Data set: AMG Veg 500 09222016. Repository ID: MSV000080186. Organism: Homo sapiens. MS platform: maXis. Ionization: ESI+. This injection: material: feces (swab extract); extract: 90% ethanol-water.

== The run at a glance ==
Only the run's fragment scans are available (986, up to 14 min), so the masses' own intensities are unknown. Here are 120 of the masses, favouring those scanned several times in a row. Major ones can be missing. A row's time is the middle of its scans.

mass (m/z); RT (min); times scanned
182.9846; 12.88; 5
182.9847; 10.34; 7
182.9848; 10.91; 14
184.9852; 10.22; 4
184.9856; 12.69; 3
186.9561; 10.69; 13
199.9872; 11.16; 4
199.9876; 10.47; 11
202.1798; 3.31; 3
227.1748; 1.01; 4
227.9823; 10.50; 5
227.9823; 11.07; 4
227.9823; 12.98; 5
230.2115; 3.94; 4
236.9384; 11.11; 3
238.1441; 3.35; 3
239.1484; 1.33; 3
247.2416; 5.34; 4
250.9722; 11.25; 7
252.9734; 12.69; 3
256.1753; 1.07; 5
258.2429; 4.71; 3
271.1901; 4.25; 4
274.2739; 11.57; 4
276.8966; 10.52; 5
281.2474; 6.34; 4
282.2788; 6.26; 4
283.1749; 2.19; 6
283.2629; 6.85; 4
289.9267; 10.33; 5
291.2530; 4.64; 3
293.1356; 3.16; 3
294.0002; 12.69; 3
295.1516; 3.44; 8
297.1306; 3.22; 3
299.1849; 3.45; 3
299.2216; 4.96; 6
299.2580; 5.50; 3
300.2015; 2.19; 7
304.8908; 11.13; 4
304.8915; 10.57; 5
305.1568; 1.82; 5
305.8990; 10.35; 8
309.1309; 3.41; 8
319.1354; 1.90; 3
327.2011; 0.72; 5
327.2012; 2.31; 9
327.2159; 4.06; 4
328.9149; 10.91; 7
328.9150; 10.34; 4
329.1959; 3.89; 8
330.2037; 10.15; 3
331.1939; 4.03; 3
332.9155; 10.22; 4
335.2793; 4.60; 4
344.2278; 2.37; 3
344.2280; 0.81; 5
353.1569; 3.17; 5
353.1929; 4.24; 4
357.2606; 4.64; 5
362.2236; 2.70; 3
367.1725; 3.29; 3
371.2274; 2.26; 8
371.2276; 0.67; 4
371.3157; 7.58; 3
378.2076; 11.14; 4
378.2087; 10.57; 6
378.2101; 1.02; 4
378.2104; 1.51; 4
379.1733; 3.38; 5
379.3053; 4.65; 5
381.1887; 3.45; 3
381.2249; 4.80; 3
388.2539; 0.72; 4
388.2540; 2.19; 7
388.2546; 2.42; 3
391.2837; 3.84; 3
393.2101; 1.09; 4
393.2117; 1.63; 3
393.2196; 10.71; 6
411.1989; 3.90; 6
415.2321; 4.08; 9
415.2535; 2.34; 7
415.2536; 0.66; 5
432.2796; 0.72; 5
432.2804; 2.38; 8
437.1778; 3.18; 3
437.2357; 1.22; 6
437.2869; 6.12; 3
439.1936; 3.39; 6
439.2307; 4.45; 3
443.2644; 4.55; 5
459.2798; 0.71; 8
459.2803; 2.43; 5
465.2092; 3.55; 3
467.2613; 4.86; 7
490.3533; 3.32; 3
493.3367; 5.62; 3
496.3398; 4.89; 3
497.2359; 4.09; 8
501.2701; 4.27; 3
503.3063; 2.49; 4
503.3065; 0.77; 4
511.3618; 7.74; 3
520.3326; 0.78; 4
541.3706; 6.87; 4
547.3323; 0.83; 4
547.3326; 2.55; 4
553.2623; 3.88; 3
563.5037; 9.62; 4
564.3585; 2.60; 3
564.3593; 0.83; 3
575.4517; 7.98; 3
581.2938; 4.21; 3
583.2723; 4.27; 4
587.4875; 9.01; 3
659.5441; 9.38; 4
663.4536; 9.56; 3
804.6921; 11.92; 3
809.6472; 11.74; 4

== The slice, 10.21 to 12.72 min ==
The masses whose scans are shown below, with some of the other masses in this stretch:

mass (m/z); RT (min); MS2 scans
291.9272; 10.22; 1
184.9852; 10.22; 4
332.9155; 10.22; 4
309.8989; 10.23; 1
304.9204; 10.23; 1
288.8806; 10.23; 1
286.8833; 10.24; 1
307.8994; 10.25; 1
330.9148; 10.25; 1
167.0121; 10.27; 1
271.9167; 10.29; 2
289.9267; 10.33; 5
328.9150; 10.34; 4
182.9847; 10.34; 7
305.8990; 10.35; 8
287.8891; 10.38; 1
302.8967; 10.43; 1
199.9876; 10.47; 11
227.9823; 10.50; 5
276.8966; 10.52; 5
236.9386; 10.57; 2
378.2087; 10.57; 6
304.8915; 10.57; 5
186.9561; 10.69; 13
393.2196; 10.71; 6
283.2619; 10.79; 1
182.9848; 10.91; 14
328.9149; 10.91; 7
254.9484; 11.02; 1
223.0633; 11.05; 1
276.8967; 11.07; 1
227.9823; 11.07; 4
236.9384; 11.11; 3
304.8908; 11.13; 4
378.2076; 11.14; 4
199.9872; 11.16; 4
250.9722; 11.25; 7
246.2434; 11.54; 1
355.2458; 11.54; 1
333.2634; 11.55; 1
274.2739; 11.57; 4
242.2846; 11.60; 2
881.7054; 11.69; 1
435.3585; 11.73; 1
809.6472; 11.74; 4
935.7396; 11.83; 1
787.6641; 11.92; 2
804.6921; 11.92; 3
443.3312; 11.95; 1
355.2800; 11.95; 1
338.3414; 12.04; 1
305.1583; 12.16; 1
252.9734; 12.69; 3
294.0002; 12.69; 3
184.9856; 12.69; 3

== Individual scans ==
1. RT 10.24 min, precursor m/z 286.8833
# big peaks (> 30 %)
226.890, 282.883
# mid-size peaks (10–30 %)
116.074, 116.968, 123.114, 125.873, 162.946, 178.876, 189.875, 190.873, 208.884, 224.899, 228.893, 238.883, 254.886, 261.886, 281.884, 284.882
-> Likely inorganic or metal-containing ion. (p = 0.65)

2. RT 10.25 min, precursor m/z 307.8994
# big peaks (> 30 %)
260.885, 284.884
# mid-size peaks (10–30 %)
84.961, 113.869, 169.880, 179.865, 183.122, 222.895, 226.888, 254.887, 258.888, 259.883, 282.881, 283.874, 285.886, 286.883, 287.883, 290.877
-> Likely inorganic or metal-containing ion. (p = 0.65)

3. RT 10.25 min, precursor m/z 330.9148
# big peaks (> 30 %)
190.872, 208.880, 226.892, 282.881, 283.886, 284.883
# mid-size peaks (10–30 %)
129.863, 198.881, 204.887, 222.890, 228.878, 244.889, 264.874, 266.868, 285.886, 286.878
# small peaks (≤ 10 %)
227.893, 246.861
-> Likely inorganic or metal-containing ion. (p = 0.80)

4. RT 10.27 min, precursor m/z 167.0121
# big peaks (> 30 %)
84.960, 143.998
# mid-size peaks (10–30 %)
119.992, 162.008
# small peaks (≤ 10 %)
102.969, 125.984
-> Likely inorganic or metal-containing ion. (p = 0.80)

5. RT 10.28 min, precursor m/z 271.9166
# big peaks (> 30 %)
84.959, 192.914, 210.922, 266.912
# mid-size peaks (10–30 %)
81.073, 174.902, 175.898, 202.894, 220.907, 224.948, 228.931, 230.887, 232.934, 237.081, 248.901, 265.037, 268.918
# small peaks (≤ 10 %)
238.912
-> Likely inorganic or metal-containing ion. (p = 0.65)

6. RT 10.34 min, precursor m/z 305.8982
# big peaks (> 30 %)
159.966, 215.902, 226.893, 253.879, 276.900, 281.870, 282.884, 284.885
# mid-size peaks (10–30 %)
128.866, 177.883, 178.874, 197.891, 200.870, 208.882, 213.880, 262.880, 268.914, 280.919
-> Likely inorganic or metal-containing ion. (p = 0.65)

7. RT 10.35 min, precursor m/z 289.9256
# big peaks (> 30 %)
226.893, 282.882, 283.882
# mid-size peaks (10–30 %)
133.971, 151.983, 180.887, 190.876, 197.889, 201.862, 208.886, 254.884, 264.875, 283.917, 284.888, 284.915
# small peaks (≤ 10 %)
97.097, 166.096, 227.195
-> Likely inorganic or metal-containing ion. (p = 0.65)

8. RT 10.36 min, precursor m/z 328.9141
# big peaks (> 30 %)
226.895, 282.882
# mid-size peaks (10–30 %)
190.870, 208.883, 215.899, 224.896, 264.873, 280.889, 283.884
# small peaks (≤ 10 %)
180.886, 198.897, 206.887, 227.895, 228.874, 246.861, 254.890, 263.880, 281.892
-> Likely inorganic or metal-containing ion. (p = 0.80)

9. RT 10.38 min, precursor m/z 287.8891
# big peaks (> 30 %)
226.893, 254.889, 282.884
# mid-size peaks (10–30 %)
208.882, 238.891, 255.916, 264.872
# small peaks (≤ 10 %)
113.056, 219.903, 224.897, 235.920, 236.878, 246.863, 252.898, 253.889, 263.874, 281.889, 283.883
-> Likely inorganic or metal-containing ion. (p = 0.80)

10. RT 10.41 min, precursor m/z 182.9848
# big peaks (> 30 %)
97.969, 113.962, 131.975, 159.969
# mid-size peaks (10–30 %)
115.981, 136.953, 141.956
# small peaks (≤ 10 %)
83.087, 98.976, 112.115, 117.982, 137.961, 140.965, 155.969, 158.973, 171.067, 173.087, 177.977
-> Likely inorganic or metal-containing ion. (p = 0.80)

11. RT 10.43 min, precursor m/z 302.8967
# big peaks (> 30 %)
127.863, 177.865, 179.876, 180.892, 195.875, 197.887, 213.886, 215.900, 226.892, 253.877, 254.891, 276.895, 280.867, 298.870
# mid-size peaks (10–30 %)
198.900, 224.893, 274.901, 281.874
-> Likely inorganic or metal-containing ion. (p = 0.65)

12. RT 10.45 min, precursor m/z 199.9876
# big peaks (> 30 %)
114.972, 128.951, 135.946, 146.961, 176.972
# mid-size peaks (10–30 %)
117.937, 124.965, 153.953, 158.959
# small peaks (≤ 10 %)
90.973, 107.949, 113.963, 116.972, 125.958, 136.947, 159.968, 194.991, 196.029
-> Likely inorganic or metal-containing ion. (p = 0.80)

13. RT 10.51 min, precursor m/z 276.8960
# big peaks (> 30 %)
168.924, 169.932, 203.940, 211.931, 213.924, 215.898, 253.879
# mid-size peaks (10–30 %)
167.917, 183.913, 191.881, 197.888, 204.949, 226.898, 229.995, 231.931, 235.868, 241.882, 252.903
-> Likely inorganic or metal-containing ion. (p = 0.65)

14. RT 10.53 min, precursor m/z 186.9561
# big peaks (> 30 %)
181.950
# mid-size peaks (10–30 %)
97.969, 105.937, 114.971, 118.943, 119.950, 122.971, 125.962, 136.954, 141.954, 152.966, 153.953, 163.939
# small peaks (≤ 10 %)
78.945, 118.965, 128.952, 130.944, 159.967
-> Likely inorganic or metal-containing ion. (p = 0.80)

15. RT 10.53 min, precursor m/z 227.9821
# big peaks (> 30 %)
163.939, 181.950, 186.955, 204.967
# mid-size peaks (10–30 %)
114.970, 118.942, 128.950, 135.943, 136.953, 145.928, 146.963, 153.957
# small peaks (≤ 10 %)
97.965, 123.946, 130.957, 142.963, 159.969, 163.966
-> Likely inorganic or metal-containing ion. (p = 0.80)

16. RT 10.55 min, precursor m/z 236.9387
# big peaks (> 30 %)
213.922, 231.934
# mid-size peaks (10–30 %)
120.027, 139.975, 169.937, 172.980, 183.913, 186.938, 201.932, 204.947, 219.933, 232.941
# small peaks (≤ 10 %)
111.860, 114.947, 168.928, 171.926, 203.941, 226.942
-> Likely inorganic or metal-containing ion. (p = 0.65)

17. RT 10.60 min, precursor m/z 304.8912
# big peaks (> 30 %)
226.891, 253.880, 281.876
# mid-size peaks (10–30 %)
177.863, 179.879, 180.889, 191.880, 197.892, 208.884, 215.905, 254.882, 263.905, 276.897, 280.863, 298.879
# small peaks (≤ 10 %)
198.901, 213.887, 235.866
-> Likely inorganic or metal-containing ion. (p = 0.80)

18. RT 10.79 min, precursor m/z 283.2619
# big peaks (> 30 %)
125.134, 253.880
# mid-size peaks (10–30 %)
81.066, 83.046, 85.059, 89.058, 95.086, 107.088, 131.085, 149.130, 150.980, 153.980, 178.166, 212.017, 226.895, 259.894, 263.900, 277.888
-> Small ions: 95.086 C7H11+, 89.058 C4H9O2+.

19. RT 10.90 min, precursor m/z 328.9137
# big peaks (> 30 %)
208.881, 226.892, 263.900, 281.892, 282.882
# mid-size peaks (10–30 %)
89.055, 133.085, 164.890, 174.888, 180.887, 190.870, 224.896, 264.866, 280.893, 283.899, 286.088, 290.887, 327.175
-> Likely inorganic or metal-containing ion. (p = 0.65)

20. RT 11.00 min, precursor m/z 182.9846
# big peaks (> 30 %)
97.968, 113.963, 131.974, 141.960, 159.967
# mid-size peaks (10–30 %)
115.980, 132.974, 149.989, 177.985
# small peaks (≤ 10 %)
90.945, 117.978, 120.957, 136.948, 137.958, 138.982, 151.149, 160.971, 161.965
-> Likely inorganic or metal-containing ion. (p = 0.80)

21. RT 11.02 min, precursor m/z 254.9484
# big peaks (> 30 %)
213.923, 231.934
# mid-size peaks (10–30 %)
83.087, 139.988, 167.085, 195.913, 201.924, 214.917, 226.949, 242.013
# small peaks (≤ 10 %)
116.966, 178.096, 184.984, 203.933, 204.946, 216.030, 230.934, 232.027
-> Likely inorganic or metal-containing ion. (p = 0.65)

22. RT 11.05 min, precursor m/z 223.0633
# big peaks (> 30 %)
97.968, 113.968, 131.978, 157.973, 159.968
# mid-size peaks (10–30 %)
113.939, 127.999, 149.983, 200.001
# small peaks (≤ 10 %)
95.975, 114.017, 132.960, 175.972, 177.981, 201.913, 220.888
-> Likely inorganic or metal-containing ion. (p = 0.80)

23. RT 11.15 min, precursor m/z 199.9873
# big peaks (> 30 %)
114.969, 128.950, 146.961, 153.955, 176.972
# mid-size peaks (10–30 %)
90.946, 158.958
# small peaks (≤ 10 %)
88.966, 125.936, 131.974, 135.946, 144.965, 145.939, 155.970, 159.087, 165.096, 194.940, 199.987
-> Likely inorganic or metal-containing ion. (p = 0.80)

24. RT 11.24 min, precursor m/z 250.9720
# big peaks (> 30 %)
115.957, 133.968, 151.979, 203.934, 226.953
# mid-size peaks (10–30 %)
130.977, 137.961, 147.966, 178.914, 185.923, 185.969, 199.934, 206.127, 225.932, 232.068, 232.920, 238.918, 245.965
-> Likely inorganic or metal-containing ion. (p = 0.65)

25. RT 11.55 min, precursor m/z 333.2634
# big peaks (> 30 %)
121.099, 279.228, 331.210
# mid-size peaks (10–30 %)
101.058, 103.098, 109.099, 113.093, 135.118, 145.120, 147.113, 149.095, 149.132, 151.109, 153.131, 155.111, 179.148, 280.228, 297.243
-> Ion formula probably C18H37O5+. Some main peaks are unassigned, so the spectrum may be mixed.

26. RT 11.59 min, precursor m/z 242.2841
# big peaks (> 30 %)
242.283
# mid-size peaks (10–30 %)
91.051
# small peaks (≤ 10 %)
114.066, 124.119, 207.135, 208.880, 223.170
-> Ion formula probably C16H36N+.

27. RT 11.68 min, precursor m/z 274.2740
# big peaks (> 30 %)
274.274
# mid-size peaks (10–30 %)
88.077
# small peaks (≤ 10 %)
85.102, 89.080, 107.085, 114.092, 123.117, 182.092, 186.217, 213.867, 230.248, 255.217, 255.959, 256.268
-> The ion is C16H36NO2+.

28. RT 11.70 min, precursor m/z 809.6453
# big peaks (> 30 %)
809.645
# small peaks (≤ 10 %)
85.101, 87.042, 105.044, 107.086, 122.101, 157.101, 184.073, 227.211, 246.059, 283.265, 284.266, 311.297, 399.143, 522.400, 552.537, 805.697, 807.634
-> Small ions: 157.101 C12H13+, 105.044 C6H5N2+, 85.101 C6H13+.

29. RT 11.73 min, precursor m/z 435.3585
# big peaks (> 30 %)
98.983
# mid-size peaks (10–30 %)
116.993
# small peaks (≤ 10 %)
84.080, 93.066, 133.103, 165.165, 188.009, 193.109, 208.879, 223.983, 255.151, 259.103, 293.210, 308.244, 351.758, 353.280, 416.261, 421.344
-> [M+H]+ of C24H51O4P; a weak lead is Tris(2-ethylhexyl)phosphate, CCCCC(CC)COP(=O)(OCC(CC)CCCC)OCC(CC)CCCC or something close to it. (p = 0.60).
Peak formulas, by exact mass:
  98.983 = H4O4P+
  353.280 = C18H42O4P+ loss of C6H10
Possible structures for C24H51O4P [M+H]+ (probability):
  Tris(2-ethylhexyl)phosphate, CCCCC(CC)COP(=O)(OCC(CC)CCCC)OCC(CC)CCCC, p=0.39
  didodecyl hydrogen phosphate, CCCCCCCCCCCCOP(=O)(O)OCCCCCCCCCCCC, p=0.06
  trioctyl phosphate, CCCCCCCCOP(=O)(OCCCCCCCC)OCCCCCCCC, p=0.05
  something else, p=0.50

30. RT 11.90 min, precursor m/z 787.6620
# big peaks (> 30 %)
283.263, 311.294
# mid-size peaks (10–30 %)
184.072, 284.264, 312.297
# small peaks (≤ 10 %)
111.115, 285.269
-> [M+H]+ of C46H90O9; a weak lead is CCCCCCCCCCCCCCCCCC(=O)OCCOCCOCCOCCOCCOCCOC(=O)CCCCCCCCCCCCCCC or something close to it. (p = 0.51).
Peak formulas, by exact mass:
  283.263 = C18H35O2+
  311.294 = C20H39O2+
Possible structures for C46H90O9 [M+H]+ (probability):
  CCCCCCCCCCCCCCCCCC(=O)OCCOCCOCCOCCOCCOCCOC(=O)CCCCCCCCCCCCCCC, p=0.38
  something else, p=0.62

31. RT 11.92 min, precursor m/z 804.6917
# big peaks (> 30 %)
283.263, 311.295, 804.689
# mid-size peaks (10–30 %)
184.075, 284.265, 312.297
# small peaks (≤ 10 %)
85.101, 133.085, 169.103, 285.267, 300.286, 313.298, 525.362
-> Elutes with scan 30, and the two masses fit one molecule, C46H90O9, as [M+H]+ there and [M+NH4]+ here. So this ion is probably C46H94NO9+.

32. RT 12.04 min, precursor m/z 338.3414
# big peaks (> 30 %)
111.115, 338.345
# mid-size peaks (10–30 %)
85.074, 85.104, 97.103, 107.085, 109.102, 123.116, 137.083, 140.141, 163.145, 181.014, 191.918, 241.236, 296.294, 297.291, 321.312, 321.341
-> Losses from the precursor: C3H6 to 296.294. Small ions: 123.116 C9H15+, 107.085 C8H11+.

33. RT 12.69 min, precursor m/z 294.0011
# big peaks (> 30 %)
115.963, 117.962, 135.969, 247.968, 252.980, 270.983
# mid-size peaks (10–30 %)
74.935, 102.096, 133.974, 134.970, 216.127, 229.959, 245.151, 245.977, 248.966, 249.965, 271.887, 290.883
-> Likely inorganic or metal-containing ion. (p = 0.65)

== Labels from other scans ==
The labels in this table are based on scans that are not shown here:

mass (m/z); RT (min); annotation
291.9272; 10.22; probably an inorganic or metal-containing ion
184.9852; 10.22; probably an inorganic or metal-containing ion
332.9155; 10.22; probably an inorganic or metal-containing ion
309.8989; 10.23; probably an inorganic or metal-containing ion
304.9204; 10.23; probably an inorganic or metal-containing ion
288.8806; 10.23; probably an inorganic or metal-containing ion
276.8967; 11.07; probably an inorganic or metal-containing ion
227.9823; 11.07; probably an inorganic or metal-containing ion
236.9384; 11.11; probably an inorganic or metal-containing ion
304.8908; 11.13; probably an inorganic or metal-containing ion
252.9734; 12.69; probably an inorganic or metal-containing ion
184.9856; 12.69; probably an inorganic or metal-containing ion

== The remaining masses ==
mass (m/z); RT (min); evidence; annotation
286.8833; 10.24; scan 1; probably an inorganic or metal-containing ion
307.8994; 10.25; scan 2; probably an inorganic or metal-containing ion
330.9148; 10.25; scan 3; probably an inorganic or metal-containing ion
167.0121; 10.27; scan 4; probably an inorganic or metal-containing ion
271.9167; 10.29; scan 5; probably an inorganic or metal-containing ion
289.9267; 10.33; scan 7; probably an inorganic or metal-containing ion
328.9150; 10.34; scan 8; probably an inorganic or metal-containing ion
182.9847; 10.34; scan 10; probably an inorganic or metal-containing ion
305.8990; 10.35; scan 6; probably an inorganic or metal-containing ion
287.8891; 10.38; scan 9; probably an inorganic or metal-containing ion
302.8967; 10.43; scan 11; probably an inorganic or metal-containing ion
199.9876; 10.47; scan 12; probably an inorganic or metal-containing ion
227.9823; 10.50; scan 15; probably an inorganic or metal-containing ion
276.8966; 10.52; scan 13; probably an inorganic or metal-containing ion
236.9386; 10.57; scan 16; probably an inorganic or metal-containing ion
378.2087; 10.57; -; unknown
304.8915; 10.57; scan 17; probably an inorganic or metal-containing ion
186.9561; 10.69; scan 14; probably an inorganic or metal-containing ion
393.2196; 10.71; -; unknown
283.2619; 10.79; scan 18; unknown
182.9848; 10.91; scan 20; probably an inorganic or metal-containing ion
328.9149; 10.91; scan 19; probably an inorganic or metal-containing ion
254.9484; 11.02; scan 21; probably an inorganic or metal-containing ion
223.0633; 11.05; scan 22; probably an inorganic or metal-containing ion
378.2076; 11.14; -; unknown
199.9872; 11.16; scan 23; probably an inorganic or metal-containing ion
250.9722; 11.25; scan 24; probably an inorganic or metal-containing ion
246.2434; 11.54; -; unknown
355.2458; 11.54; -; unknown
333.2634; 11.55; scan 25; tentatively C18H37O5+ (the spectrum may be mixed)
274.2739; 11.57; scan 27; probably C16H36NO2+
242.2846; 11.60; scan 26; tentatively C16H36N+
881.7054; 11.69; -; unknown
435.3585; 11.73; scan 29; tentatively Tris(2-ethylhexyl)phosphate or an isomer, C24H51O4P [M+H]+, usually a lab contaminant
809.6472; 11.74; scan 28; unknown
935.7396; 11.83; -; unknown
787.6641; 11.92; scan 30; tentatively CCCCCCCCCCCCCCCCCC(=O)OCCOCCOCCOCCOCCOCCOC(=O)CCCCCCCCCCCCCCC or an isomer, C46H90O9 [M+H]+, usually a lab contaminant
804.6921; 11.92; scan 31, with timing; probably [M+NH4]+ of the molecule that gives 787.6641 (C46H90O9), usually a lab contaminant
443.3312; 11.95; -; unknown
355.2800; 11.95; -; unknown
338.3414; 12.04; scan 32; unknown
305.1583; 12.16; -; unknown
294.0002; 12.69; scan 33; probably an inorganic or metal-containing ion

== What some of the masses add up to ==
- At 11.92 min, 2 masses probably come from one molecule, tentatively CCCCCCCCCCCCCCCCCC(=O)OCCOCCOCCOCCOCCOCCOC(=O)CCCCCCCCCCCCCCC or an isomer (C46H90O9), usually a lab contaminant: 787.6641 [M+H]+ and 804.6921 [M+NH4]+.